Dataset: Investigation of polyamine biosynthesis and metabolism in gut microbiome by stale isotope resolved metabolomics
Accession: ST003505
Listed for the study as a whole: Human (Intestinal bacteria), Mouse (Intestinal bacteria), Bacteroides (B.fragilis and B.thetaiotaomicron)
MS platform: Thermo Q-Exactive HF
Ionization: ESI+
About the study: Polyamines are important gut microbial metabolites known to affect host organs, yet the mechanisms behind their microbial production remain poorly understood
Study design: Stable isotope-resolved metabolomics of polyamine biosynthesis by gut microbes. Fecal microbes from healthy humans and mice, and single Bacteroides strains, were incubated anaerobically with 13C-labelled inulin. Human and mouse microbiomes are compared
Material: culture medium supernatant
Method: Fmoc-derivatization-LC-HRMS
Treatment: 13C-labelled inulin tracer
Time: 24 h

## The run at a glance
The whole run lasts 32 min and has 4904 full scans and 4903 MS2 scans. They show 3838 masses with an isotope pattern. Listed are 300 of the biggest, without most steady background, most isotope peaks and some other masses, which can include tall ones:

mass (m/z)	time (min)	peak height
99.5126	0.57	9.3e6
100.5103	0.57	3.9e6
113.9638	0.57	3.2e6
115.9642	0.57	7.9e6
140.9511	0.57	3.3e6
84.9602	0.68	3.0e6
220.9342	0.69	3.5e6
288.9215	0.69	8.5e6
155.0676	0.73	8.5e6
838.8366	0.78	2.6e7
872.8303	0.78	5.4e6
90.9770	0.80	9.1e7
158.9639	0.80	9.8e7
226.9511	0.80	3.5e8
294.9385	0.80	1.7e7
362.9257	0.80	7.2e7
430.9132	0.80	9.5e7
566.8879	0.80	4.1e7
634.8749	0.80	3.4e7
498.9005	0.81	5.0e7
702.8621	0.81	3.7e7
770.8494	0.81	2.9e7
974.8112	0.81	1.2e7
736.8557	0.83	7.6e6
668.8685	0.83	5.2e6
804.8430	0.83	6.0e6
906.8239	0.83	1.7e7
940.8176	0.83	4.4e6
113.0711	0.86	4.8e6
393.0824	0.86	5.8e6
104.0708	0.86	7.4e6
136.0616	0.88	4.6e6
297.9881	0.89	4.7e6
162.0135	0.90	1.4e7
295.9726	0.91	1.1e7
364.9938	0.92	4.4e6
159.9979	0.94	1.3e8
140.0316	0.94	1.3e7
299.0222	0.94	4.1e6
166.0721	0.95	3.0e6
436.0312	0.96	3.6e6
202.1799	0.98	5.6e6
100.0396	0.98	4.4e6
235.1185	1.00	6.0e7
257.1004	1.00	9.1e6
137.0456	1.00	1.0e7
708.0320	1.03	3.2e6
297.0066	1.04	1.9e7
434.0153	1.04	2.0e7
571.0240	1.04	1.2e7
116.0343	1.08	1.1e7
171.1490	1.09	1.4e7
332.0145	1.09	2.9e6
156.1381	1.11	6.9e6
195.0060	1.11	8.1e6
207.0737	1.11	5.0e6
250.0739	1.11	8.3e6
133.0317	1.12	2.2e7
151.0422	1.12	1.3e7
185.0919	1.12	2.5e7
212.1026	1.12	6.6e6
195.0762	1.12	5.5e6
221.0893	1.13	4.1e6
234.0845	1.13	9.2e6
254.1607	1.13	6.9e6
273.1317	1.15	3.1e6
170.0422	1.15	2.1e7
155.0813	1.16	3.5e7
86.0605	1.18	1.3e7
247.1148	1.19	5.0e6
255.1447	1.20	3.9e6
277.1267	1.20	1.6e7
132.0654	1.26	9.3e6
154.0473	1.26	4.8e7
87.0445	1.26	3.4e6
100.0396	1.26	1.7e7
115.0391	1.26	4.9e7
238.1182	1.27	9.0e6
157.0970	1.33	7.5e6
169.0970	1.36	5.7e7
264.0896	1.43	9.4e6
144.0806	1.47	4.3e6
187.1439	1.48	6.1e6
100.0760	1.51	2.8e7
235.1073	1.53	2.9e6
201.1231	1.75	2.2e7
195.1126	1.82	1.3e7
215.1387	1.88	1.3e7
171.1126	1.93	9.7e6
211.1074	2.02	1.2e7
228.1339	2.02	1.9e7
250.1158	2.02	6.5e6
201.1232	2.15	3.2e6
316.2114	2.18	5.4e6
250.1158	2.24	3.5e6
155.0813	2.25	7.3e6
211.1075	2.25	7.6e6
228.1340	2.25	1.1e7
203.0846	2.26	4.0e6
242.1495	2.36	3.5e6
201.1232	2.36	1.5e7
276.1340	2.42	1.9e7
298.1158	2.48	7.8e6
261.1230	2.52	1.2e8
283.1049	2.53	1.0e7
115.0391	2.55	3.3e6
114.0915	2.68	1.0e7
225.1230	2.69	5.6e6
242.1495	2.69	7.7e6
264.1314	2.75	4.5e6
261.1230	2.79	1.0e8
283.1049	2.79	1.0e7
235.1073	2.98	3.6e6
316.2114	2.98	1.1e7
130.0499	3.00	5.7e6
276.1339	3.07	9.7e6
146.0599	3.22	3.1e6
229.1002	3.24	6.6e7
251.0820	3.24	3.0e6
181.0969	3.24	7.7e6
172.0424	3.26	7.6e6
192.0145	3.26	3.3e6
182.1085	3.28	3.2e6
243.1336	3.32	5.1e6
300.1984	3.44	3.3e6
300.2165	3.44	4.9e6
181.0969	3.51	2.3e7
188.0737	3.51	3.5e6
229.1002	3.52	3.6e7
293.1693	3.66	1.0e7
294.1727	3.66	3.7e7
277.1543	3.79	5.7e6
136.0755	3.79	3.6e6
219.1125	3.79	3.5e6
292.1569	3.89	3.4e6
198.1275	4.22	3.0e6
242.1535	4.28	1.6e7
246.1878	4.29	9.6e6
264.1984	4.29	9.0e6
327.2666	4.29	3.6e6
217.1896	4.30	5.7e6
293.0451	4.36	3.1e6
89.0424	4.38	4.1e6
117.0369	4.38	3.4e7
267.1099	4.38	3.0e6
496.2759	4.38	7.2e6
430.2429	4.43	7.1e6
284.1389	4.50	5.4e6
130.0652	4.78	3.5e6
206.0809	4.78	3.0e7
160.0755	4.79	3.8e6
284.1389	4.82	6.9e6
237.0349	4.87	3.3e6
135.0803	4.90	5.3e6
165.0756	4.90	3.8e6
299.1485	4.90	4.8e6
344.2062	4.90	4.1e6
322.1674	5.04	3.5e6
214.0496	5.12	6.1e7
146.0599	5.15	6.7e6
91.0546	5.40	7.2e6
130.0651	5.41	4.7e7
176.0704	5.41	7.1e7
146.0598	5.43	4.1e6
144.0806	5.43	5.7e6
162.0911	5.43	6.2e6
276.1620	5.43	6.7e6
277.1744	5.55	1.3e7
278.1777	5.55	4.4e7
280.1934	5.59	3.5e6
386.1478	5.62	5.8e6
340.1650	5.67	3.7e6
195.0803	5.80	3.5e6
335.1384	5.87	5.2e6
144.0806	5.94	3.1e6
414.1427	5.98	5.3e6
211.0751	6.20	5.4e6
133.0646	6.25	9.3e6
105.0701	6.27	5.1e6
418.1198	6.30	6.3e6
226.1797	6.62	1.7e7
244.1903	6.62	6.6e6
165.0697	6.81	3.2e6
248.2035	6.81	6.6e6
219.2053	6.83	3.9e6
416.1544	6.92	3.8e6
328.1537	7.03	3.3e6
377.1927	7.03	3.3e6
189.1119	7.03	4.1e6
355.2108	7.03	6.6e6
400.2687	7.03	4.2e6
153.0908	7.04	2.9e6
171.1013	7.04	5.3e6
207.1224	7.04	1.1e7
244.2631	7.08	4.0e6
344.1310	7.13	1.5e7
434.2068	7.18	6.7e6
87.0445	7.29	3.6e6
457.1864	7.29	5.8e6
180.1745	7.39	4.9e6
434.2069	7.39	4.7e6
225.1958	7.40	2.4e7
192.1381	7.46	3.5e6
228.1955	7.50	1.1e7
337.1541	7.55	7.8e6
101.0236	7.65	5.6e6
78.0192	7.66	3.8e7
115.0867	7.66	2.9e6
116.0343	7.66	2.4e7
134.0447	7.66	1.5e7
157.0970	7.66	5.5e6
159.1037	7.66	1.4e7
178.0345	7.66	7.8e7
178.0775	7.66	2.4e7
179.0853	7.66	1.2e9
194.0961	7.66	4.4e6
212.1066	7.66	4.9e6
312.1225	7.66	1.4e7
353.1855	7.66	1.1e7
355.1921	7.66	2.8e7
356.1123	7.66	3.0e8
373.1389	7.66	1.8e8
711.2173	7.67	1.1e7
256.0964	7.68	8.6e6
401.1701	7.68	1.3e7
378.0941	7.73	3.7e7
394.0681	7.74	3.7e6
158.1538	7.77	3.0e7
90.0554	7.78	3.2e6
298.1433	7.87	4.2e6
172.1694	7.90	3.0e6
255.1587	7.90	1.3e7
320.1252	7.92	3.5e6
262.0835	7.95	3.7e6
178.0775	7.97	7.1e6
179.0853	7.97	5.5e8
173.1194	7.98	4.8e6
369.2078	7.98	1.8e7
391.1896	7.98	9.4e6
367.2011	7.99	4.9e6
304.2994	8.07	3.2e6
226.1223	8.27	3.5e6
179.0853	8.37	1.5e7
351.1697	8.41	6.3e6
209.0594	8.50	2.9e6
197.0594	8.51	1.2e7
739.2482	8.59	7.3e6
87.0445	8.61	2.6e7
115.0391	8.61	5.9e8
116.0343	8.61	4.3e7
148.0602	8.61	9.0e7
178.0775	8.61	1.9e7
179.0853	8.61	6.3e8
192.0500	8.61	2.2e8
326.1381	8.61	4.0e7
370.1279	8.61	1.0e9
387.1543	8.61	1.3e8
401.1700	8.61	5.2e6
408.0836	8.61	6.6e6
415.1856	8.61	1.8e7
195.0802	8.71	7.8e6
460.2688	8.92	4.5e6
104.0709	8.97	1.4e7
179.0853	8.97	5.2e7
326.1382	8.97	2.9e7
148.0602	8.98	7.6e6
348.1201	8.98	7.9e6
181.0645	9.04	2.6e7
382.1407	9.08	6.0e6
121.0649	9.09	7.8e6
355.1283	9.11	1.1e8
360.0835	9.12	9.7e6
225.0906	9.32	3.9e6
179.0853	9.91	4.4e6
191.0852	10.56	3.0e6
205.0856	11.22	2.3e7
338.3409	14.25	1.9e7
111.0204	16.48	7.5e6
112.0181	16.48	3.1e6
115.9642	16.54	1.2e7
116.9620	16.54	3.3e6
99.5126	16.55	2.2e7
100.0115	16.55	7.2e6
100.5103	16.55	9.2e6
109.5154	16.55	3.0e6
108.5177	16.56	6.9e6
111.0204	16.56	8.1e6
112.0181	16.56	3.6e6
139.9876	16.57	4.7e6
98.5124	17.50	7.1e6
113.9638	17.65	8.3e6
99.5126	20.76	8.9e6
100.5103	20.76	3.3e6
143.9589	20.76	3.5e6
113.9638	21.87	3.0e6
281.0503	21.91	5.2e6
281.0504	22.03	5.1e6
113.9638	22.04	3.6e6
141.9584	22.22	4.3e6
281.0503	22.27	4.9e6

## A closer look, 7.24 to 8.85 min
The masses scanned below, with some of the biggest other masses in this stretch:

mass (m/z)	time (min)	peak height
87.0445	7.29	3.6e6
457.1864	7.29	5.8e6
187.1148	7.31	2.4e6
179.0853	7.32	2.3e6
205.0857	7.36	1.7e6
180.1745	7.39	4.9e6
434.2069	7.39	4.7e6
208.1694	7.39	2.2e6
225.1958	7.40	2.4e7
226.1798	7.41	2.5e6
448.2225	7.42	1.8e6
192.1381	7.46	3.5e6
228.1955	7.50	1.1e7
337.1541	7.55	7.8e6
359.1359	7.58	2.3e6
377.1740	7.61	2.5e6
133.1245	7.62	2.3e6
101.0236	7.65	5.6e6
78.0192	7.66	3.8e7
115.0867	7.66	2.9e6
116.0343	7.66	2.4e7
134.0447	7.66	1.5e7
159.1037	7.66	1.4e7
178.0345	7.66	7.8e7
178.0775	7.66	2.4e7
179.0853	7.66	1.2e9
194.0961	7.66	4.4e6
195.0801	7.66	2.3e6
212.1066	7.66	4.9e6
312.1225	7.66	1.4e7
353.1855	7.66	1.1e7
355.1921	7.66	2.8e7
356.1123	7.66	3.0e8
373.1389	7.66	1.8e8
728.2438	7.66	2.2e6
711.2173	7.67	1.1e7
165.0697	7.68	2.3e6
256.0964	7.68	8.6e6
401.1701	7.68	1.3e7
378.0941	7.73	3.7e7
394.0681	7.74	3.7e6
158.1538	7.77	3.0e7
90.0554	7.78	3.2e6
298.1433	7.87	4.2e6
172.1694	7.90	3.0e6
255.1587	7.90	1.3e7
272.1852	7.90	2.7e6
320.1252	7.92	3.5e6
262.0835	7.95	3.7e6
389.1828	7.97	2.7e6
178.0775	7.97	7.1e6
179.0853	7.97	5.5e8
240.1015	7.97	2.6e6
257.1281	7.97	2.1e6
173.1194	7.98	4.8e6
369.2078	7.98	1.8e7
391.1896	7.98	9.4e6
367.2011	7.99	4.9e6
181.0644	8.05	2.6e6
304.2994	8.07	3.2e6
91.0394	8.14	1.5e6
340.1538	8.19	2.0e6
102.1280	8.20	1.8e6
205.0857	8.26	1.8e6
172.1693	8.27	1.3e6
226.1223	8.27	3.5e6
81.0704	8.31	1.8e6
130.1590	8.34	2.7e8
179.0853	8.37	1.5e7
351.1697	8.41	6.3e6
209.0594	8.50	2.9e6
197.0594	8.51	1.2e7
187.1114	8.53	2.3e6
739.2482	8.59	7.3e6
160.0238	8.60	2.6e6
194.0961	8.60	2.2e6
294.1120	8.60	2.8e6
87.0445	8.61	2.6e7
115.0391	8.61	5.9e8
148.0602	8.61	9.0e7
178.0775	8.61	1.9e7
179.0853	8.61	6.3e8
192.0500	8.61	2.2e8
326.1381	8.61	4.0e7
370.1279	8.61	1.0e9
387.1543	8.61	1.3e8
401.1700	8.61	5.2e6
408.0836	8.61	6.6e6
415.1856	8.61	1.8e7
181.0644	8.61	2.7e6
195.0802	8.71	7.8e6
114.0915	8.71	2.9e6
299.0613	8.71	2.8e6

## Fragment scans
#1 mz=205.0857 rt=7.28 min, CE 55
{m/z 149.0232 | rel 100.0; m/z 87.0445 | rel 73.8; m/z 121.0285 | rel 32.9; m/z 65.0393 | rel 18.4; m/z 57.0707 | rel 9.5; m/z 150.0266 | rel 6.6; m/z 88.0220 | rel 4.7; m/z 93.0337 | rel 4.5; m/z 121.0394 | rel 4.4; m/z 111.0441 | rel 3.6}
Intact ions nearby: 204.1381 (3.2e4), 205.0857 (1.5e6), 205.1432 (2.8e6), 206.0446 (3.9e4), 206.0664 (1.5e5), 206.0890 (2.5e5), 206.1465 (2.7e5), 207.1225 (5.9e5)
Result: Ion formula C12H13O3+; adduct and structure open.
Peaks:
- 57.0707: C4H9+ (C8H4O3 lost)
- 65.0393: C5H5+ (C7H8O3 lost)
- 87.0445: C4H7O2+ (C8H6O lost)
- 93.0337: C6H5O+ (C6H8O2 lost)
- 121.0285: C7H5O2+ (C5H8O lost)
- 149.0232: C8H5O3+ (C4H8 lost)

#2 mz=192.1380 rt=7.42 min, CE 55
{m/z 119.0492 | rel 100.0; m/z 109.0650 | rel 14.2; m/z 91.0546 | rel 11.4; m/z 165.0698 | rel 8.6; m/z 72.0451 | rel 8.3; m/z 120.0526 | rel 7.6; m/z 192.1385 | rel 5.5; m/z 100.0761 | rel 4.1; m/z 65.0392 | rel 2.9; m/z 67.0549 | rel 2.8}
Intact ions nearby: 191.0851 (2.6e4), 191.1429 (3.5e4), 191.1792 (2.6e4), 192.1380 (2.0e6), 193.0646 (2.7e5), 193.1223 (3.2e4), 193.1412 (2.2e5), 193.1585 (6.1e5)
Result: Ion formula C12H18NO+; adduct and structure open.
Peaks:
- 72.0451: C3H6NO+ (C9H12 lost)
- 91.0546: C7H7+ (C5H11NO lost)
- 100.0761: C5H10NO+ (C7H8 lost)
- 109.0650: C7H9O+ (C5H9N lost)
- 119.0492: C8H7O+ (C4H11N lost)
- 192.1385: C12H18NO+ (precursor)

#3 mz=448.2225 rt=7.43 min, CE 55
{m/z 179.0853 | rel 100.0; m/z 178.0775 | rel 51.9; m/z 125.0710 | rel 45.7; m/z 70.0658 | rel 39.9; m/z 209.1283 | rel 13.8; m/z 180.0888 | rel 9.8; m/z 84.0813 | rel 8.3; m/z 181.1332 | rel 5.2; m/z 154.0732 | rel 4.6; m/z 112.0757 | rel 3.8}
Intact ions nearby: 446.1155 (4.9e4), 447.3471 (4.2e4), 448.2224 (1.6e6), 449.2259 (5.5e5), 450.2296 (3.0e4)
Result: C26H30N3O4+; most likely C26H29N3O4 as [M+H]+. No structure assigned. Likely class: Fluorenes.
Ranked candidates for C26H29N3O4 [M+H]+:
- O=C(NCCCCC1NC(=O)C2CCCN2C1=O)OCC1c2ccccc2-c2ccccc21 (in silico) (16%)
- none of these (84%)
Peaks:
- 70.0658: C4H8N+
- 84.0813: C5H10N+
- 125.0710: C6H9N2O+
- 178.0775: C14H10+•
- 179.0853: C14H11+
- 181.1332: C10H17N2O+
- 209.1283: C11H17N2O2+

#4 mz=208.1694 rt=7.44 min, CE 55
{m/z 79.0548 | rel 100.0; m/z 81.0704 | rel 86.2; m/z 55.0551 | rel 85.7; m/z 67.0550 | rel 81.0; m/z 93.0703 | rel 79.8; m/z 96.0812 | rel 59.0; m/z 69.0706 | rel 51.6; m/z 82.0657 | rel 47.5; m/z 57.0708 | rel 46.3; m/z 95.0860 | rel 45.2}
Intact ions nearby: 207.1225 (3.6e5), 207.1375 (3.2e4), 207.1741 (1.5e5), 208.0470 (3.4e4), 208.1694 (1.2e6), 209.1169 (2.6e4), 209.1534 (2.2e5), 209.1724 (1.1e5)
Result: Ion formula C13H22NO+; adduct and structure open. Another ion of the same compound would help confirm this.
Peaks:
- 55.0551: C4H7+ (C9H15NO lost)
- 57.0708: C4H9+ (C9H13NO lost)
- 67.0550: C5H7+ (C8H15NO lost)
- 69.0706: C5H9+ (C8H13NO lost)
- 79.0548: C6H7+ (C7H15NO lost)
- 81.0704: C6H9+ (C7H13NO lost)
- 82.0657: C5H8N+ (C8H14O lost)
- 93.0703: C7H9+ (C6H13NO lost)
- 95.0860: C7H11+ (C6H11NO lost)
- 96.0812: C6H10N+ (C7H12O lost)

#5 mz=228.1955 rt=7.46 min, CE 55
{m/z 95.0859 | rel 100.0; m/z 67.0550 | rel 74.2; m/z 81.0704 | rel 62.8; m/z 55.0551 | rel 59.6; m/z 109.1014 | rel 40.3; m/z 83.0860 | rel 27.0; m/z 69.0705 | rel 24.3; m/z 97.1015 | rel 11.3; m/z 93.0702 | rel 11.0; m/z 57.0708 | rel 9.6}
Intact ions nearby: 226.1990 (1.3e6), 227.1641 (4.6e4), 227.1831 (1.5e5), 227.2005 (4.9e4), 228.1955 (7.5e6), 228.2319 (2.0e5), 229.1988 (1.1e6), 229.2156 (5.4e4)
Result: Ion formula C13H26NO2+; adduct and structure open.
Peaks:
- 55.0551: C4H7+ (C9H19NO2 lost)
- 57.0708: C4H9+ (C9H17NO2 lost)
- 67.0550: C5H7+ (C8H19NO2 lost)
- 69.0705: C5H9+ (C8H17NO2 lost)
- 81.0704: C6H9+ (C7H17NO2 lost)
- 83.0860: C6H11+ (C7H15NO2 lost)
- 93.0702: C7H9+
- 95.0859: C7H11+ (C6H15NO2 lost)
- 97.1015: C7H13+ (C6H13NO2 lost)
- 109.1014: C8H13+ (C5H13NO2 lost)

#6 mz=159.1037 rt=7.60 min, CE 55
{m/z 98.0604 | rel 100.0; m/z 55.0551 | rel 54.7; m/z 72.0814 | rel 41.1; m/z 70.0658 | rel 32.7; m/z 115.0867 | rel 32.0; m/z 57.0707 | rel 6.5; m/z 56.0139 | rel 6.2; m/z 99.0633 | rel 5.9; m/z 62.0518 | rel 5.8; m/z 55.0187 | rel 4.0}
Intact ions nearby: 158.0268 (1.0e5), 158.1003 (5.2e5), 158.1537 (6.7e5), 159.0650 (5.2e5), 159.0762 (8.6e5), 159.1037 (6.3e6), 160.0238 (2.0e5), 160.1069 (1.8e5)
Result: Best ion formula, uncertain: C7H13N2O2+. The selected precursor is its M+2 isotope peak.

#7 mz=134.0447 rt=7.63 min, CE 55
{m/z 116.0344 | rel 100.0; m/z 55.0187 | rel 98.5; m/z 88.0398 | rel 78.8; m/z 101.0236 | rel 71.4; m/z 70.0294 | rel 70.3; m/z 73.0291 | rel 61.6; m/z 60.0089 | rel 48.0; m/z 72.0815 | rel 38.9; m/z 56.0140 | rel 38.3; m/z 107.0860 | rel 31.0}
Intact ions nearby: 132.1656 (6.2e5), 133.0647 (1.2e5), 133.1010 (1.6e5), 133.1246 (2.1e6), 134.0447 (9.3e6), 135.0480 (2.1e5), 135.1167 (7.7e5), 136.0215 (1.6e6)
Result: Ion formula C4H8NO4+; adduct and structure open. Another ion of the same compound would help confirm this.
Peaks:
- 55.0187: C3H3O+ (CH5NO3 lost)
- 56.0140: C2H2NO+ (C2H6O3 lost)
- 60.0089: CH2NO2+ (C3H6O2 lost)
- 70.0294: C3H4NO+ (CH2O2 + H2O lost)
- 73.0291: C3H5O2+ (CH3NO2 lost)
- 88.0398: C3H6NO2+ (CH2O2 lost)
- 116.0344: C4H6NO3+ (H2O lost)

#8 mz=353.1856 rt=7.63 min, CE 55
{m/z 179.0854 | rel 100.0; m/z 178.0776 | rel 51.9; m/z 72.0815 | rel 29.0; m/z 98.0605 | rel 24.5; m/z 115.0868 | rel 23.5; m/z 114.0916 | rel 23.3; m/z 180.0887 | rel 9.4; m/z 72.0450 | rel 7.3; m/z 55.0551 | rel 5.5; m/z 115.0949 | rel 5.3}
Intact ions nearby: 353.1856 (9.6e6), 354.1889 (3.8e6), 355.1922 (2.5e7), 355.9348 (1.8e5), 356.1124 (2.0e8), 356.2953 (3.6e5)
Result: Ion formula C21H25N2O3+; adduct and structure open.
Peaks:
- 55.0551: C4H7+
- 72.0450: C3H6NO+
- 72.0815: C4H10N+
- 98.0605: C5H8NO+
- 114.0916: C6H12NO+
- 115.0868: C5H11N2O+
- 178.0776: C14H10+•
- 179.0854: C14H11+ (C7H14N2O3 lost)

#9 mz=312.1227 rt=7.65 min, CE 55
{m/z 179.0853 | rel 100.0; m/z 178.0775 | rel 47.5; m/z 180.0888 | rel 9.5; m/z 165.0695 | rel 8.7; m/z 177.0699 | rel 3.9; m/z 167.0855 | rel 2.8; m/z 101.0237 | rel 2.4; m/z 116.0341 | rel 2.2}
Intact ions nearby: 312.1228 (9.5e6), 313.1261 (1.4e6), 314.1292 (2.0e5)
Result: Ion formula C18H18NO4+; adduct and structure open.
Peaks:
- 165.0695: C13H9+ (C5H9NO4 lost)
- 178.0775: C14H10+•
- 179.0853: C14H11+ (C4H7NO4 lost)

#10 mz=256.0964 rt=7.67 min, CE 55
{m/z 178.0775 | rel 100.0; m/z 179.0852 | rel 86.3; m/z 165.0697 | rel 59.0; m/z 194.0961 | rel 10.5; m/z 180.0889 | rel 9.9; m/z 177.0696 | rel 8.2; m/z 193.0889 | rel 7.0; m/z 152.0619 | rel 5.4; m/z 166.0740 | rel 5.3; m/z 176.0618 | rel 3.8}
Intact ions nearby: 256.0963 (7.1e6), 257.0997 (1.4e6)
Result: Best ion formula, uncertain: C15H14NO3+.
Ranked candidates for C15H13NO3 [M+H]+:
- O=C(O)N(O)CC1c2ccccc2-c2ccccc21 (in silico) (14%)
- none of these (86%)
Peaks:
- 165.0697: C13H9+ (C2H5NO3 lost)
- 177.0696: C14H9+ (CH5NO3 lost)
- 178.0775: C14H10+•
- 179.0852: C14H11+ (CH3NO3 lost)
- 194.0961: C14H12N+ (CH2O3 lost)

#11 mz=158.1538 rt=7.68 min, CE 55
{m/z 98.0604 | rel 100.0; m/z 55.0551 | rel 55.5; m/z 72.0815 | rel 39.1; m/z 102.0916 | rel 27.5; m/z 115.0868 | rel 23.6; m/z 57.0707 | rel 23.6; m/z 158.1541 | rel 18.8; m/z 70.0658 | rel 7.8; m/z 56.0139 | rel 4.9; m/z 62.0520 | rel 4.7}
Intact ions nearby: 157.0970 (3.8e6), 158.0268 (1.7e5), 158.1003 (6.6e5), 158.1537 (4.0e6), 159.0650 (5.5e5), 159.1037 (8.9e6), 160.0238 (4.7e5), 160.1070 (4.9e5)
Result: C9H20NO+; most likely C9H19NO as [M+H]+. No structure assigned.
Peaks:
- 55.0551: C4H7+ (C5H13NO lost)
- 57.0707: C4H9+ (C5H11NO lost)
- 70.0658: C4H8N+ (C5H12O lost)
- 72.0815: C4H10N+ (C5H10O lost)
- 102.0916: C5H12NO+ (C4H8 lost)
- 158.1541: C9H20NO+ (precursor)

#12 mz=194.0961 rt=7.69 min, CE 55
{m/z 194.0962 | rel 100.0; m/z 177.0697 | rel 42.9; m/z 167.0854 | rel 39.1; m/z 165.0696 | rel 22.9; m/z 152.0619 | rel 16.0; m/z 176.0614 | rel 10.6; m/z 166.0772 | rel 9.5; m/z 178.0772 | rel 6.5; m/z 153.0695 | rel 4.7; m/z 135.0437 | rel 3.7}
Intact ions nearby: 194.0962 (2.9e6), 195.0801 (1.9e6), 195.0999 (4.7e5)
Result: Elutes with scan 10, whose fragments include this mass, so it may be a piece formed before the scan. From this scan alone: Ion formula C14H12N+; adduct and structure open.
Peaks:
- 152.0619: C12H8+•
- 153.0695: C12H9+ (C2H3N lost)
- 165.0696: C13H9+ (CH3N lost)
- 166.0772: C13H10+•
- 167.0854: C13H11+ (HCN lost)
- 176.0614: C14H8+•
- 177.0697: C14H9+ (NH3 lost)
- 178.0772: C14H10+•
- 194.0962: C14H12N+ (precursor)

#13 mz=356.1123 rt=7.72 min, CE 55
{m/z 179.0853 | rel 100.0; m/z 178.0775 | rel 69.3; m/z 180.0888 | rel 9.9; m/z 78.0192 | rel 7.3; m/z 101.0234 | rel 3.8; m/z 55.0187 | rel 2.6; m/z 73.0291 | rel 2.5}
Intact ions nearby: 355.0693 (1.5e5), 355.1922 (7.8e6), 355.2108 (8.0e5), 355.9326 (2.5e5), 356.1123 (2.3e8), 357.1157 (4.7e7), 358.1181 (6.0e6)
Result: Best ion formula, uncertain: C19H18NO6+.
Peaks:
- 78.0192: CH4NO3+
- 178.0775: C14H10+•
- 179.0853: C14H11+ (C5H7NO6 lost)

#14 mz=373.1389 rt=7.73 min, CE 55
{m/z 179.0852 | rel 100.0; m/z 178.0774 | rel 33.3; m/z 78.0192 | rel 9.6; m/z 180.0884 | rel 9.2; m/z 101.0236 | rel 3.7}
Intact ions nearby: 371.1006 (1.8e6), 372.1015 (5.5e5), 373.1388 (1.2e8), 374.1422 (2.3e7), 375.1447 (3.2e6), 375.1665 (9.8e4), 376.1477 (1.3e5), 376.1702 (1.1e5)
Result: Appears at about the same time as scan 13, and the two masses fit one molecule, C19H17NO6, as [M+H]+ there and [M+NH4]+ here. The ion is then C19H21N2O6+.
Ranked candidates for C19H17NO6 [M+NH4]+:
- O=C(O)CCC(=O)NOC(=O)OCC1c2ccccc2-c2ccccc21 (17%)
- O=C(O)CCC(=O)ONC(=O)OCC1c2ccccc2-c2ccccc21 (in silico) (6%)
- O=C(O)CCC(=O)NOC(=O)OCc1cccc2c1Cc1ccccc1-2 (3%)
- none of these (74%)
Peaks:
- 78.0192: CH4NO3+
- 178.0774: C14H10+•
- 179.0852: C14H11+ (C5H10N2O6 lost)

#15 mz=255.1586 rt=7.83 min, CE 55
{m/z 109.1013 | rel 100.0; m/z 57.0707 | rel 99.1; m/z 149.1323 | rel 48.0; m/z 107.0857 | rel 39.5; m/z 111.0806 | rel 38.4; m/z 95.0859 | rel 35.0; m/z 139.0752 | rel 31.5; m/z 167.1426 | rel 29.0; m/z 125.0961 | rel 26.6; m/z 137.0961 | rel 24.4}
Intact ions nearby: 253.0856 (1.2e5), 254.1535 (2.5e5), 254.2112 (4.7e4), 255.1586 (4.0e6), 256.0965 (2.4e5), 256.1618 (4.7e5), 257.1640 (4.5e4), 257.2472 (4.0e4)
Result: C14H23O4+; most likely C14H22O4 as [M+H]+. No structure assigned.
Peaks:
- 57.0707: C4H9+ (C10H14O4 lost)
- 95.0859: C7H11+ (C7H12O4 lost)
- 107.0857: C8H11+ (C6H12O4 lost)
- 109.1013: C8H13+ (C6H10O4 lost)
- 111.0806: C7H11O+ (C7H12O3 lost)
- 125.0961: C8H13O+ (C6H10O3 lost)
- 137.0961: C9H13O+ (C5H10O3 lost)
- 139.0752: C8H11O2+ (C6H12O2 lost)
- 149.1323: C11H17+ (C3H6O4 lost)
- 167.1426: C11H19O+ (C3H4O3 lost)

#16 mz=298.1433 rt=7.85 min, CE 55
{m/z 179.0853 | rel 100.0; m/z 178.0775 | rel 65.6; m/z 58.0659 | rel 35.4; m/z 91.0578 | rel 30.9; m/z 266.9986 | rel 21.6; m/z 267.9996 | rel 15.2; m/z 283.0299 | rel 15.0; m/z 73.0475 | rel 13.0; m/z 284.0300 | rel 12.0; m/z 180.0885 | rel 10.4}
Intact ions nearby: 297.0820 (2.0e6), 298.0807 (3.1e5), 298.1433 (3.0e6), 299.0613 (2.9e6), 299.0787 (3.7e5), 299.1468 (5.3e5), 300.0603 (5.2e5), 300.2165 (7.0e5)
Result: C18H20NO3+; most likely C18H19NO3 as [M+H]+. No structure assigned. Likely class: Fluorenes.
Ranked candidates for C18H19NO3 [M+H]+:
- 9H-fluoren-9-ylmethyl N-(1-hydroxypropan-2-yl)carbamate, CC(CO)NC(=O)OCC1c2ccccc2-c2ccccc21 (19%)
- 9H-fluoren-9-ylmethyl N-(3-hydroxypropyl)carbamate, O=C(NCCCO)OCC1c2ccccc2-c2ccccc21 (4%)
- 9H-fluoren-9-ylmethyl N-(2-hydroxyethyl)-N-methylcarbamate, CN(CCO)C(=O)OCC1c2ccccc2-c2ccccc21 (3%)
- none of these (74%)
Peaks:
- 58.0659: C3H8N+
- 178.0775: C14H10+•
- 179.0853: C14H11+ (C4H9NO3 lost)

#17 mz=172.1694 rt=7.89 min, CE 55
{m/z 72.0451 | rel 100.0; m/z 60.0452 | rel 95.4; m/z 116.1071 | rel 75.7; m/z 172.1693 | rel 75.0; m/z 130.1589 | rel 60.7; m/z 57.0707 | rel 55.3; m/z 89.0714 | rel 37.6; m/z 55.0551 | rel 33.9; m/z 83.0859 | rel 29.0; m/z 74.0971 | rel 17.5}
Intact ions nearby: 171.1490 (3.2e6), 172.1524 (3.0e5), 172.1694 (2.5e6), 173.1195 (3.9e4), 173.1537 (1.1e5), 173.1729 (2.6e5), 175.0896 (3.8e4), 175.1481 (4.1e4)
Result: C10H22NO+; most likely C10H21NO as [M+H]+. No structure assigned. Likely class: Carboxylic acids and derivatives.
Ranked candidates for C10H21NO [M+H]+:
- N,N-Dibutylacetamide, CCCCN(CCCC)C(C)=O (50%)
- none of these (50%)
Peaks:
- 55.0551: C4H7+ (C6H15NO lost)
- 57.0707: C4H9+ (C6H13NO lost)
- 60.0452: C2H6NO+ (C8H16 lost)
- 72.0451: C3H6NO+ (C7H16 lost)
- 74.0971: C4H12N+ (C6H10O lost)
- 83.0859: C6H11+ (C4H11NO lost)
- 116.1071: C6H14NO+ (C4H8 lost)
- 130.1589: C8H20N+ (C2H2O lost)
- 172.1693: C10H22NO+ (precursor)

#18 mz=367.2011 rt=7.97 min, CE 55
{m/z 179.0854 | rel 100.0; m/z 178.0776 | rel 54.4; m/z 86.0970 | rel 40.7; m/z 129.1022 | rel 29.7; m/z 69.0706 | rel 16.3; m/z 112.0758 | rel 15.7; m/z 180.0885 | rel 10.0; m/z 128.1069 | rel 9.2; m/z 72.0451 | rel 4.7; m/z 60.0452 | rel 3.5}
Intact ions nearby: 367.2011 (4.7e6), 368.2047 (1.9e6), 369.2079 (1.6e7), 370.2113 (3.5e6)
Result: C22H27N2O3+; most likely C22H26N2O3 as [M+H]+. No structure assigned. Likely class: Fluorenes.
Ranked candidates for C22H26N2O3 [M+H]+:
- CC(=O)NCCCCCNC(=O)OCC1c2ccccc2-c2ccccc21 (in silico) (22%)
- none of these (78%)
Peaks:
- 69.0706: C5H9+
- 72.0451: C3H6NO+
- 86.0970: C5H12N+
- 112.0758: C6H10NO+
- 128.1069: C7H14NO+
- 129.1022: C6H13N2O+
- 178.0776: C14H10+•
- 179.0854: C14H11+ (C8H16N2O3 lost)

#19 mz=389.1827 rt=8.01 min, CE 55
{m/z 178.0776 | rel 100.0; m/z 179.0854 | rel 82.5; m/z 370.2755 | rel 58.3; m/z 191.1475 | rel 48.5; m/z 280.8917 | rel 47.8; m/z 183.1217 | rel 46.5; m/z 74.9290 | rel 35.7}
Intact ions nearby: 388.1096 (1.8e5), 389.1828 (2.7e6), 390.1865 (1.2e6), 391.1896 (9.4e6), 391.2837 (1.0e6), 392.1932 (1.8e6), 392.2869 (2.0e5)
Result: Appears at about the same time as scan 18, and the two masses fit one molecule, C22H26N2O3, as [M+H]+ there and [M+Na]+ here. The ion is then C22H26N2NaO3+.

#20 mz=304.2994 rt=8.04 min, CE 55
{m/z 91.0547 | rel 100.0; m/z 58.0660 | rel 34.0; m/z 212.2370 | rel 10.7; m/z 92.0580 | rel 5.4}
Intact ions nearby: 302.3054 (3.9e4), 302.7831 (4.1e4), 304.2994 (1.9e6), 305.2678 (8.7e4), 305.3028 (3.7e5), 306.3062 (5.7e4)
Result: [M]+ of C21H38N: Benzododecinium, CCCCCCCCCCCC[N+](C)(C)Cc1ccccc1, or an isomer much like it. Likely class: Benzene and substituted derivatives.
Peaks:
- 58.0660: C3H8N+
- 91.0547: C7H7+
- 212.2370: C14H30N+ (C7H8 lost)

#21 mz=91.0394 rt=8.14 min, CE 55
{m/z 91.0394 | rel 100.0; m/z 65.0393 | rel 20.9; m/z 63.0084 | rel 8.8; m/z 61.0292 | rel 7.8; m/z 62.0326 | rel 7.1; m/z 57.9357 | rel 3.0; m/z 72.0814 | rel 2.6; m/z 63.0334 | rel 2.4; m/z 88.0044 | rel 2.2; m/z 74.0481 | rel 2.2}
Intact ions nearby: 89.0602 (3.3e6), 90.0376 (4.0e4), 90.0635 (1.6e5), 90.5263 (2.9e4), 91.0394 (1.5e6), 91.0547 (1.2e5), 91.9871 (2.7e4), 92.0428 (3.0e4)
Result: Mass differences fit C2H4 to 63.0084, CH2O to 61.0292. Formula: undetermined. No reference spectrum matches.

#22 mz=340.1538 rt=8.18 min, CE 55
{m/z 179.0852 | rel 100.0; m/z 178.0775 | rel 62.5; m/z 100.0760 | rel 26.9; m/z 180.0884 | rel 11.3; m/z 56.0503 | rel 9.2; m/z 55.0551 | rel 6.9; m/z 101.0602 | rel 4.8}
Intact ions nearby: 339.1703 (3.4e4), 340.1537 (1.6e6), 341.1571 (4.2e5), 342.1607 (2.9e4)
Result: Tentatively 5-(9H-fluoren-9-ylmethoxycarbonylamino)pentanoic acid, O=C(O)CCCCNC(=O)OCC1c2ccccc2-c2ccccc21 or a related isomer (C20H21NO4, [M+H]+).
Ranked candidates for C20H21NO4 [M+H]+:
- 5-(9H-fluoren-9-ylmethoxycarbonylamino)pentanoic acid, O=C(O)CCCCNC(=O)OCC1c2ccccc2-c2ccccc21 (42%)
- Fmoc-valine, CC(C)C(NC(=O)OCC1c2ccccc2-c2ccccc21)C(=O)O (7%)
- none of these (51%)
Peaks:
- 55.0551: C4H7+
- 56.0503: C3H6N+
- 100.0760: C5H10NO+
- 101.0602: C5H9O2+
- 178.0775: C14H10+•
- 179.0852: C14H11+ (C6H11NO4 lost)

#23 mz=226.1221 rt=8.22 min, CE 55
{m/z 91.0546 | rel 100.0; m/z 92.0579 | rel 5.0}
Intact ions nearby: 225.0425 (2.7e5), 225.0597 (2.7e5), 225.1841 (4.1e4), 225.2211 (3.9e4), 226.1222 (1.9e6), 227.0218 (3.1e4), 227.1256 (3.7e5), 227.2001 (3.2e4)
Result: Ion formula C15H16NO+; adduct and structure open.
Peaks:
- 91.0546: C7H7+ (C8H9NO lost)

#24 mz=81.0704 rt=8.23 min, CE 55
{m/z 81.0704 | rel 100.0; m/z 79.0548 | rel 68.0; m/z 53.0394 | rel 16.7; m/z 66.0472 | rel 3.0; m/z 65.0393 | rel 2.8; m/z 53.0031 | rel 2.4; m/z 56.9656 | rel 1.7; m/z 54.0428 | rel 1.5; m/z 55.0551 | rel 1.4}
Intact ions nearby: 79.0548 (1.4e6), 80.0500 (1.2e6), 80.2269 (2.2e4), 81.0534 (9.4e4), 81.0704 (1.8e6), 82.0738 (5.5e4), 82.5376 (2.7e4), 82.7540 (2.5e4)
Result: Mass differences fit C2H4 to 53.0394. By mass alone: 79.0548 C6H7+. Formula: undetermined. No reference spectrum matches.

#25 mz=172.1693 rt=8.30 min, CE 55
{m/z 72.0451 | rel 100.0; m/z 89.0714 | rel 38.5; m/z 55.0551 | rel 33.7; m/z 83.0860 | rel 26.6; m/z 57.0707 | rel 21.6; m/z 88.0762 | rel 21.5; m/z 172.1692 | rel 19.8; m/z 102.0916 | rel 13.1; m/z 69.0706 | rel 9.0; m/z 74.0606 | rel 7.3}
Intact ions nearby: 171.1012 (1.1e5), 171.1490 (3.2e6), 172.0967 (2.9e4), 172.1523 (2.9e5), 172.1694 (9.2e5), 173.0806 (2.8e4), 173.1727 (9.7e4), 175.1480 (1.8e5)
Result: C10H22NO+; most likely C10H21NO as [M+H]+. No structure assigned.
Ranked candidates for C10H21NO [M+H]+:
- Decanamide, CCCCCCCCCC(N)=O (44%)
- none of these (56%)
Peaks:
- 55.0551: C4H7+ (C6H15NO lost)
- 57.0707: C4H9+ (C6H13NO lost)
- 69.0706: C5H9+ (C5H13NO lost)
- 72.0451: C3H6NO+ (C7H16 lost)
- 74.0606: C3H8NO+ (C7H14 lost)
- 83.0860: C6H11+ (C4H11NO lost)
- 88.0762: C4H10NO+ (C6H12 lost)
- 102.0916: C5H12NO+ (C5H10 lost)
- 172.1692: C10H22NO+ (precursor)

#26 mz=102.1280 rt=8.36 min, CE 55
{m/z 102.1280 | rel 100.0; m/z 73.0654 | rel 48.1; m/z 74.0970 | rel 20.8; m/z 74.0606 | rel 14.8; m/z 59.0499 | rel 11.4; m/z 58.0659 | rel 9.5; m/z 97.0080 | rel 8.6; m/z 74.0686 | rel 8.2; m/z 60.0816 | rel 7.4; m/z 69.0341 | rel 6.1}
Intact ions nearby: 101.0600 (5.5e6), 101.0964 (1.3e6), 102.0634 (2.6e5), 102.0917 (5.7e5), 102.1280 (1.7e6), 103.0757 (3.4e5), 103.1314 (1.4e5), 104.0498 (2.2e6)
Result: Best ion formula, uncertain: C6H16N+.

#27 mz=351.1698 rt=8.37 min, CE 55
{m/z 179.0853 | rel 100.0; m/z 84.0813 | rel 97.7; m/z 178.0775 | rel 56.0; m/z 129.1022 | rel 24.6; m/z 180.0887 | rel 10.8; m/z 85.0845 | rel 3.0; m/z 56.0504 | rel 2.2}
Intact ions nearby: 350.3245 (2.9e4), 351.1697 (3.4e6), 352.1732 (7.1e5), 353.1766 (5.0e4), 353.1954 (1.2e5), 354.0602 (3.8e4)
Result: C21H23N2O3+; most likely C21H22N2O3 as [M+H]+. No structure assigned.
Ranked candidates:
- 9H-fluoren-9-ylmethyl N-[(3S)-2-oxoazepan-3-yl]carbamate, O=C(NC1CCCCNC1=O)OCC1c2ccccc2-c2ccccc21 as [M+H]+ (43%)
- Fmoc-Lys-OH, NCCCCC(NC(=O)OCC1c2ccccc2-c2ccccc21)C(=O)O as [M+H-H2O]+ (16%)
- none of these (41%)
Peaks:
- 84.0813: C5H10N+
- 129.1022: C6H13N2O+
- 178.0775: C14H10+•
- 179.0853: C14H11+ (C7H12N2O3 lost)

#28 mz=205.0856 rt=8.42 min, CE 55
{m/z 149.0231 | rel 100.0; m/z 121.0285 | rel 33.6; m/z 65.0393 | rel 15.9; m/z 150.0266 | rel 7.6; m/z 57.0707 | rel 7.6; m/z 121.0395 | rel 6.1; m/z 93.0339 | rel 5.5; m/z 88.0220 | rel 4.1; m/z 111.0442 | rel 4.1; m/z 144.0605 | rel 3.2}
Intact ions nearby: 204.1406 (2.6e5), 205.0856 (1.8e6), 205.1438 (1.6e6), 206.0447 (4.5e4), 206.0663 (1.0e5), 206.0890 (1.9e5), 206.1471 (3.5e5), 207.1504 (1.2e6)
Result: [M+H-H2O]+ of C12H14O4; probably Monobutyl phthalate, CCCCOC(=O)c1ccccc1C(=O)O or a near isomer. Likely class: Benzene and substituted derivatives.
Ranked candidates for C12H14O4 [M+H-H2O]+:
- Monobutyl phthalate, CCCCOC(=O)c1ccccc1C(=O)O (35%)
- none of these (65%)
Peaks:
- 57.0707: C4H9+ (C8H4O3 lost)
- 65.0393: C5H5+ (C7H8O3 lost)
- 93.0339: C6H5O+ (C6H8O2 lost)
- 111.0442: C6H7O2+ (C6H6O lost)
- 121.0285: C7H5O2+ (C5H8O lost)
- 149.0231: C8H5O3+ (C4H8 lost)

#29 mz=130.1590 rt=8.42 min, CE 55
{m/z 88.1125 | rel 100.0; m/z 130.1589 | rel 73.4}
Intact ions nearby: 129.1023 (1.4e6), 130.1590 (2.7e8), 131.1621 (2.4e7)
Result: Ion formula C8H20N+; adduct and structure open.
Peaks:
- 88.1125: C5H14N+ (C3H6 lost)
- 130.1589: C8H20N+ (precursor)

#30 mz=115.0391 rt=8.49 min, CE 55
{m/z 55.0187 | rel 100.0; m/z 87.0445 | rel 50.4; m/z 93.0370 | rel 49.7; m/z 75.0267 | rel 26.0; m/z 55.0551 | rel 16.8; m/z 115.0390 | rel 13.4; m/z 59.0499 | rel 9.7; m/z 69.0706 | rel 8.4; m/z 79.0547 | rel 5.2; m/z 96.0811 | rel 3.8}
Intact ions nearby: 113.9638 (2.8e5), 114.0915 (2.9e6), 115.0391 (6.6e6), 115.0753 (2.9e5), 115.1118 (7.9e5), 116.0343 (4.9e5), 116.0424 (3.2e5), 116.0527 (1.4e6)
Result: Best ion formula, uncertain: C5H7O3+.
Ranked candidates for C5H8O4 [M+H-H2O]+:
- 4-Methoxy-4-oxobutanoic acid, COC(=O)CCC(=O)O (8%)
- Glutaric acid, O=C(O)CCCC(=O)O (5%)
- none of these (87%)
Peaks:
- 55.0187: C3H3O+ (C2H4O2 lost)
- 59.0499: C3H7O+ (C2O2 lost)
- 87.0445: C4H7O2+ (CO lost)
- 115.0390: C5H7O3+ (precursor)

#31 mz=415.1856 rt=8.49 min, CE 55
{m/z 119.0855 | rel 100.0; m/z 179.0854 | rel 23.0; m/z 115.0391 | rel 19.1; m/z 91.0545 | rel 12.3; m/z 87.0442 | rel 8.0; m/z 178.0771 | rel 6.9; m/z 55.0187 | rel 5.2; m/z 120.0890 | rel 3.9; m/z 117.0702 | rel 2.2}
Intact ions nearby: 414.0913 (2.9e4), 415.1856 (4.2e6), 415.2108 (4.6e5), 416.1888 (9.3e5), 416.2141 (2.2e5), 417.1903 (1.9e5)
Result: Best ion formula, uncertain: C22H27N2O6+. A better scan would help confirm this.
Peaks:
- 55.0187: C3H3O+
- 87.0442: C4H7O2+
- 91.0545: C7H7+
- 115.0391: C5H7O3+
- 119.0855: C9H11+
- 179.0854: C14H11+

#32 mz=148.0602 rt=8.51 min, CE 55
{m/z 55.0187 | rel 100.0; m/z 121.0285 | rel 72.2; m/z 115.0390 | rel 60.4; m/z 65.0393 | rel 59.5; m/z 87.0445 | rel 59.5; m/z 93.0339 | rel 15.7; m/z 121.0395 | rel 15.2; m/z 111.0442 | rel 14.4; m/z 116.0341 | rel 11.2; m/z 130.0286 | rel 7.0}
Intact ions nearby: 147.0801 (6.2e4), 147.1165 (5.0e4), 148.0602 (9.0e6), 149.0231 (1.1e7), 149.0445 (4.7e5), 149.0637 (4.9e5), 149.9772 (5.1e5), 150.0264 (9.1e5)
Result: C5H10NO4+; most likely C5H9NO4 as [M+H]+. No structure assigned.

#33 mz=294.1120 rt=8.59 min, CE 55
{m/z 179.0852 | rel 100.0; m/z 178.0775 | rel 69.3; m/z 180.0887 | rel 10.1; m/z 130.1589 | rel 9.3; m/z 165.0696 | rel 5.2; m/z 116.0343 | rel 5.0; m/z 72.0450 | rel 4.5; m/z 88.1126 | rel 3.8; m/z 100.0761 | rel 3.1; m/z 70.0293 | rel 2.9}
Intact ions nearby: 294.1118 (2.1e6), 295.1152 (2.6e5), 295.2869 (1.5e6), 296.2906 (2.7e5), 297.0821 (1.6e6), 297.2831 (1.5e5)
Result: Best ion formula, uncertain: C18H16NO3+. Likely class: Fluorenes.
Peaks:
- 72.0450: C3H6NO+
- 116.0343: C4H6NO3+ (C14H10 lost)
- 165.0696: C13H9+ (C5H7NO3 lost)
- 178.0775: C14H10+•
- 179.0852: C14H11+ (C4H5NO3 lost)

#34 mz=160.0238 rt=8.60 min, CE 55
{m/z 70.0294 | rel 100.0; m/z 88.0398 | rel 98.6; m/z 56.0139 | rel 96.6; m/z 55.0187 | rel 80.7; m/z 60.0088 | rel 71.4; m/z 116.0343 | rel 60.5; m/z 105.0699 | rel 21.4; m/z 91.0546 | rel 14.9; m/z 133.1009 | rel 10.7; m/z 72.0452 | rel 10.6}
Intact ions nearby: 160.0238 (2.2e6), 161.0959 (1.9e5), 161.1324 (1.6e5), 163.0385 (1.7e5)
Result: C5H6NO5+; most likely C5H5NO5 as [M+H]+. No structure assigned.
Ranked candidates for C5H5NO5 [M+H]+:
- (2,5-dioxopyrrolidin-1-yl) hydrogen carbonate, O=C(O)ON1C(=O)CCC1=O (49%)
- 7-hydroxy-1,3-dioxa-7-azaspiro[3.4]octane-2,8-dione, O=C1OC2(CCN(O)C2=O)O1 (3%)
- none of these (48%)
Peaks:
- 55.0187: C3H3O+ (C2H3NO4 lost)
- 56.0139: C2H2NO+ (C3H4O4 lost)
- 60.0088: CH2NO2+ (C4H4O3 lost)
- 70.0294: C3H4NO+ (C2H2O4 lost)
- 72.0452: C3H6NO+ (C2O4 lost)
- 88.0398: C3H6NO2+ (C2O3 lost)
- 116.0343: C4H6NO3+ (CO2 lost)

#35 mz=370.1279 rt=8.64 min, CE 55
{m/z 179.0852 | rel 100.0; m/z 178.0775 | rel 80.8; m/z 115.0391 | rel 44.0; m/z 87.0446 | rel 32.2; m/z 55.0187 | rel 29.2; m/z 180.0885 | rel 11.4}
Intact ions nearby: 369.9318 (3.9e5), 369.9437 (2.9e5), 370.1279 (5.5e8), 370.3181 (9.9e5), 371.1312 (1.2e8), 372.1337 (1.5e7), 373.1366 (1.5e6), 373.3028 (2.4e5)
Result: Best ion formula, uncertain: C20H20NO6+. Likely class: Fluorenes. Another ion of the same compound would help confirm this.
Peaks:
- 55.0187: C3H3O+
- 87.0446: C4H7O2+
- 115.0391: C5H7O3+
- 178.0775: C14H10+•
- 179.0852: C14H11+ (C6H9NO6 lost)

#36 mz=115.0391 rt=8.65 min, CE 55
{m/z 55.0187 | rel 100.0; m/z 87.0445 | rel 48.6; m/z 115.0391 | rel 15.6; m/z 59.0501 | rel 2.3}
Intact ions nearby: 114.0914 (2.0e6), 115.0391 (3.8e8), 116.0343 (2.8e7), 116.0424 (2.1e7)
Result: Elutes with scan 35, which has this ion among its fragments, so it may be a piece broken off in the ion source. From this scan alone: Ion formula C5H7O3+; adduct and structure open. May be an in-source fragment.
Peaks:
- 55.0187: C3H3O+ (C2H4O2 lost)
- 87.0445: C4H7O2+ (CO lost)
- 115.0391: C5H7O3+ (precursor)

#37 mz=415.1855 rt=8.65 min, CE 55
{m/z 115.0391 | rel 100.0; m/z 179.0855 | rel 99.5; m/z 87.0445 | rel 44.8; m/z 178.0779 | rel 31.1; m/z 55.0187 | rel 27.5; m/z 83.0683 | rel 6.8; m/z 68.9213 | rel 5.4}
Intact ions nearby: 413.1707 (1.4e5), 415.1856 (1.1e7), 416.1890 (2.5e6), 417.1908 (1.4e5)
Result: Best ion formula, uncertain: C22H27N2O6+. Likely class: Fluorenes.
Peaks:
- 55.0187: C3H3O+
- 87.0445: C4H7O2+
- 115.0391: C5H7O3+
- 178.0779: C14H10+•
- 179.0855: C14H11+

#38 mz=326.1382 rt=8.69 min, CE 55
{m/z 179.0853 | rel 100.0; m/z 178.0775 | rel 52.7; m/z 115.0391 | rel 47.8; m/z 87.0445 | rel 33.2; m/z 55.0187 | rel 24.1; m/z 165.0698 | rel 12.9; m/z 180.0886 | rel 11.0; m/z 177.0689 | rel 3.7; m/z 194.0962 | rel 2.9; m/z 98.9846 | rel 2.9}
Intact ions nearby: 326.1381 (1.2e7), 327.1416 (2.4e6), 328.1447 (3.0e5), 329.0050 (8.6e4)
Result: Ion formula C19H20NO4+; adduct and structure open.
Peaks:
- 55.0187: C3H3O+
- 87.0445: C4H7O2+
- 115.0391: C5H7O3+
- 165.0698: C13H9+ (C6H11NO4 lost)
- 178.0775: C14H10+•
- 179.0853: C14H11+ (C5H9NO4 lost)

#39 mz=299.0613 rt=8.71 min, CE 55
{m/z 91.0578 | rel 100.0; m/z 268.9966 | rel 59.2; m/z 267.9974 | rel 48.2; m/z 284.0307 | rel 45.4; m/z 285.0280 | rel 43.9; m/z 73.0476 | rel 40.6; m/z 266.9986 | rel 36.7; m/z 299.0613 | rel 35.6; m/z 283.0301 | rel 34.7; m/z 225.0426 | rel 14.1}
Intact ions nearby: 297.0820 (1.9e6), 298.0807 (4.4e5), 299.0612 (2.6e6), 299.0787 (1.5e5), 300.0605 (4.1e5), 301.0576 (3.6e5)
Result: Formula: undetermined. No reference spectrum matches.

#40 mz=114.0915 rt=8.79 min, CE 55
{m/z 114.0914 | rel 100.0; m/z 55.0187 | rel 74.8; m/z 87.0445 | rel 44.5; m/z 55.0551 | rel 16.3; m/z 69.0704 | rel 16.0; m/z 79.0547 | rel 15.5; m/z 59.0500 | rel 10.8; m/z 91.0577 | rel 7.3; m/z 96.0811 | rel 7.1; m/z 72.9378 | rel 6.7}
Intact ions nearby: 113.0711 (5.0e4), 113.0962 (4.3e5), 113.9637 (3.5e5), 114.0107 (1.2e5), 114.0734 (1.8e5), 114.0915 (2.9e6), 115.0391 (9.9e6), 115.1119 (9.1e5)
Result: Ion formula C6H12NO+; adduct and structure open.
Peaks:
- 55.0187: C3H3O+ (C3H9N lost)
- 55.0551: C4H7+ (C2H5NO lost)
- 59.0500: C3H7O+ (C3H5N lost)
- 69.0704: C5H9+ (CH3NO lost)
- 79.0547: C6H7+ (H2O + NH3 lost)
- 96.0811: C6H10N+ (H2O lost)
- 114.0914: C6H12NO+ (precursor)

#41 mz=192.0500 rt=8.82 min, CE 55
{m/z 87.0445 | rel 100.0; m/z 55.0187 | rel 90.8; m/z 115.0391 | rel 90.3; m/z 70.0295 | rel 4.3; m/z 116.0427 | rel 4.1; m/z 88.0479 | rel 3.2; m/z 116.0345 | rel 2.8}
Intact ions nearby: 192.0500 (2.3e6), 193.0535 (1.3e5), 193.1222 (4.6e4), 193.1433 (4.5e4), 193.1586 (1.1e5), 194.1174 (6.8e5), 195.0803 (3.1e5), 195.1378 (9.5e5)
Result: Ion formula C6H10NO6+; adduct and structure open.
Peaks:
- 55.0187: C3H3O+ (C3H7NO5 lost)
- 70.0295: C3H4NO+ (C3H6O5 lost)
- 87.0445: C4H7O2+ (C2H3NO4 lost)
- 115.0391: C5H7O3+ (CH3NO3 lost)

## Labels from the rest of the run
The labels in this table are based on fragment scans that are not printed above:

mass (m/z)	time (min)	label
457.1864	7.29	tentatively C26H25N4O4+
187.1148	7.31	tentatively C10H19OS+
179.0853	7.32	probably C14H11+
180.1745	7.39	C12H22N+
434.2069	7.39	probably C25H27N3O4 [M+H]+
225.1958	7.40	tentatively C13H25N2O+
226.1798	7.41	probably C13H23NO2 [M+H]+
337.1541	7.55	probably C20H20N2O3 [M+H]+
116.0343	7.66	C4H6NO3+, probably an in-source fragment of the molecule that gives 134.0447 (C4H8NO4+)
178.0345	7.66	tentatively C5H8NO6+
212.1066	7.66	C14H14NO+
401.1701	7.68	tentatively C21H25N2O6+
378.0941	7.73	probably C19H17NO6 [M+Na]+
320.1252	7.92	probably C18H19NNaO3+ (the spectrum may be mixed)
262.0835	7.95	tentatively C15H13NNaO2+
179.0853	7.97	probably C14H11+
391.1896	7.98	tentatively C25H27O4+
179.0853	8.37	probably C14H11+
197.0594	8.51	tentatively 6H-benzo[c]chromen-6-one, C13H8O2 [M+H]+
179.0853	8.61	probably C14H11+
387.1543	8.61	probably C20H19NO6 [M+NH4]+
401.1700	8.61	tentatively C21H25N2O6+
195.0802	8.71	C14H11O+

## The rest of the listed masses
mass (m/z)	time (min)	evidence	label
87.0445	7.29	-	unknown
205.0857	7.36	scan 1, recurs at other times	C12H13O3+ (perhaps background, or a peak's tail)
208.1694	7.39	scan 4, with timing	probably [M+H-H2O]+ of the molecule that gives 226.1798 (C13H23NO2)
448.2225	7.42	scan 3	probably C26H29N3O4 [M+H]+
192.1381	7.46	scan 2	C12H18NO+
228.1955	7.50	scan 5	C13H26NO2+
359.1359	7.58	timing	probably [M+Na]+ of the molecule that gives 337.1541 (C20H20N2O3)
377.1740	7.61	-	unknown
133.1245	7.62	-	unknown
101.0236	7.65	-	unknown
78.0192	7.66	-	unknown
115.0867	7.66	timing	probably an in-source fragment of the molecule that gives 353.1855 (C21H25N2O3+)
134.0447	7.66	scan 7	probably C4H8NO4+
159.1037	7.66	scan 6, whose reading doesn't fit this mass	unknown
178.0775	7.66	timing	probably an in-source fragment of the molecule that gives 373.1389 (C19H17NO6)
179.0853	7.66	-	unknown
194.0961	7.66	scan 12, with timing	C14H12N+, probably an in-source fragment of the molecule that gives 256.0964 (tentatively C15H14NO3+)
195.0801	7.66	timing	probably [M+H-NH3]+ of the molecule that gives 212.1066 (C14H13NO)
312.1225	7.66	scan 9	C18H18NO4+
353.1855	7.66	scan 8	C21H25N2O3+
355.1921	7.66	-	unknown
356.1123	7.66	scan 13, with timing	probably [M+H]+ of the molecule that gives 373.1389 (C19H17NO6)
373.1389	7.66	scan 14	probably C19H17NO6 [M+NH4]+
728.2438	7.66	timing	probably [2M+NH4]+ of the molecule that gives 373.1389 (C19H17NO6)
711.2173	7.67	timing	probably [2M+H]+ of the molecule that gives 373.1389 (C19H17NO6)
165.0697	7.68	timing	probably an in-source fragment of the molecule that gives 256.0964 (tentatively C15H14NO3+)
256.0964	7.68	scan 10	tentatively C15H14NO3+
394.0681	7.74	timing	probably [M+K]+ of the molecule that gives 378.0941 (C19H17NO6)
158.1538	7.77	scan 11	probably C9H19NO [M+H]+
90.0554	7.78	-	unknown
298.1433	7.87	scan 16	probably C18H19NO3 [M+H]+
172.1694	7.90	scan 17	probably C10H21NO [M+H]+
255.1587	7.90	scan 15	probably C14H22O4 [M+H]+
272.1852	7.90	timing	probably [M+NH4]+ of the molecule that gives 255.1587 (C14H22O4)
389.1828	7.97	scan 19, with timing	probably [M+Na]+ of the molecule that gives 367.2011 (C22H26N2O3)
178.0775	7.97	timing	probably an in-source fragment of the molecule that gives 367.2011 (C22H26N2O3)
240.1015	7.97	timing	probably [M+H]+ of the molecule that gives 262.0835 (tentatively C15H13NO2)
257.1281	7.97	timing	probably [M+NH4]+ of the molecule that gives 262.0835 (tentatively C15H13NO2)
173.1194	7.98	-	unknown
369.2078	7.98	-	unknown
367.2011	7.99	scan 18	probably C22H26N2O3 [M+H]+
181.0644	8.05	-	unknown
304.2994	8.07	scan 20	Benzododecinium or an isomer, C21H38N [M]+, usually a lab contaminant
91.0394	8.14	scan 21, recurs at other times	unknown (perhaps background, or a peak's tail)
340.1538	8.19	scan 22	tentatively 5-(9H-fluoren-9-ylmethoxycarbonylamino)pentanoic acid or an isomer, C20H21NO4 [M+H]+
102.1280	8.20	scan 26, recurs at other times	tentatively C6H16N+ (perhaps background, or a peak's tail)
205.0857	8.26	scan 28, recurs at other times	likely Monobutyl phthalate or an isomer, C12H14O4 [M+H-H2O]+, usually a lab contaminant (perhaps background, or a peak's tail)
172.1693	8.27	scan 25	probably C10H21NO [M+H]+
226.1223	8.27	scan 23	C15H16NO+
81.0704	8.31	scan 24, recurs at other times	unknown (perhaps background, or a peak's tail)
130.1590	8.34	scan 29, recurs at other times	C8H20N+ (perhaps background, or a peak's tail)
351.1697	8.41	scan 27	probably C21H22N2O3 [M+H]+
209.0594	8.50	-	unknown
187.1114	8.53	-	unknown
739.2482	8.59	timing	probably [2M+H]+ of the molecule that gives 387.1543 (C20H19NO6)
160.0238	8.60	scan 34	probably C5H5NO5 [M+H]+
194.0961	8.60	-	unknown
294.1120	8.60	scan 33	tentatively C18H16NO3+
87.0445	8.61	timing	probably an in-source fragment of the molecule that gives 148.0602 (C5H9NO4)
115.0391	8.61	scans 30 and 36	tentatively C5H7O3+
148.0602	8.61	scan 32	probably C5H9NO4 [M+H]+
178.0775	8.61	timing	probably an in-source fragment of the molecule that gives 326.1381 (C19H20NO4+)
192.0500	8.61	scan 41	C6H10NO6+
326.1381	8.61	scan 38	C19H20NO4+
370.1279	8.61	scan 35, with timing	probably [M+H]+ of the molecule that gives 387.1543 (C20H19NO6)
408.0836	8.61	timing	probably [M+K]+ of the molecule that gives 387.1543 (C20H19NO6)
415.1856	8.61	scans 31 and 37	tentatively C22H27N2O6+
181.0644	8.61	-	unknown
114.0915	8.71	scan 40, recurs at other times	C6H12NO+ (perhaps background, or a peak's tail)
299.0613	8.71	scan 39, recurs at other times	unknown (perhaps background, or a peak's tail)

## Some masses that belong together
- At 7.41 min, 2 masses probably come from one molecule, C13H23NO2: 226.1798 [M+H]+ and 208.1694 [M+H-H2O]+.
- At 7.55 min, 2 masses probably come from one molecule, C20H20N2O3: 337.1541 [M+H]+ and 359.1359 [M+Na]+.
- At 7.66 min, 5 masses probably come from one molecule, C19H17NO6: 373.1389 [M+NH4]+, 356.1123 [M+H]+, 711.2173 [2M+H]+, 728.2438 [2M+NH4]+ and 178.0775 fragment.
- At 7.66 min, 2 masses probably come from one molecule, C14H13NO: 212.1066 [M+H]+ and 195.0801 [M+H-NH3]+.
- At 7.73 min, 2 masses probably come from one molecule, C19H17NO6: 378.0941 [M+Na]+ and 394.0681 [M+K]+.
- At 7.90 min, 2 masses probably come from one molecule, C14H22O4: 255.1587 [M+H]+ and 272.1852 [M+NH4]+.
- At 7.95 min, 3 masses probably come from one molecule, C15H13NO2: 262.0835 [M+Na]+, 240.1015 [M+H]+ and 257.1281 [M+NH4]+.
- At 7.99 min, 3 masses probably come from one molecule, C22H26N2O3: 367.2011 [M+H]+, 389.1828 [M+Na]+ and 178.0775 fragment.
- At 8.61 min, 2 masses probably come from one molecule, C5H9NO4: 148.0602 [M+H]+ and 87.0445 fragment.
- At 8.61 min, 4 masses probably come from one molecule, C20H19NO6: 387.1543 [M+NH4]+, 370.1279 [M+H]+, 408.0836 [M+K]+ and 739.2482 [2M+H]+.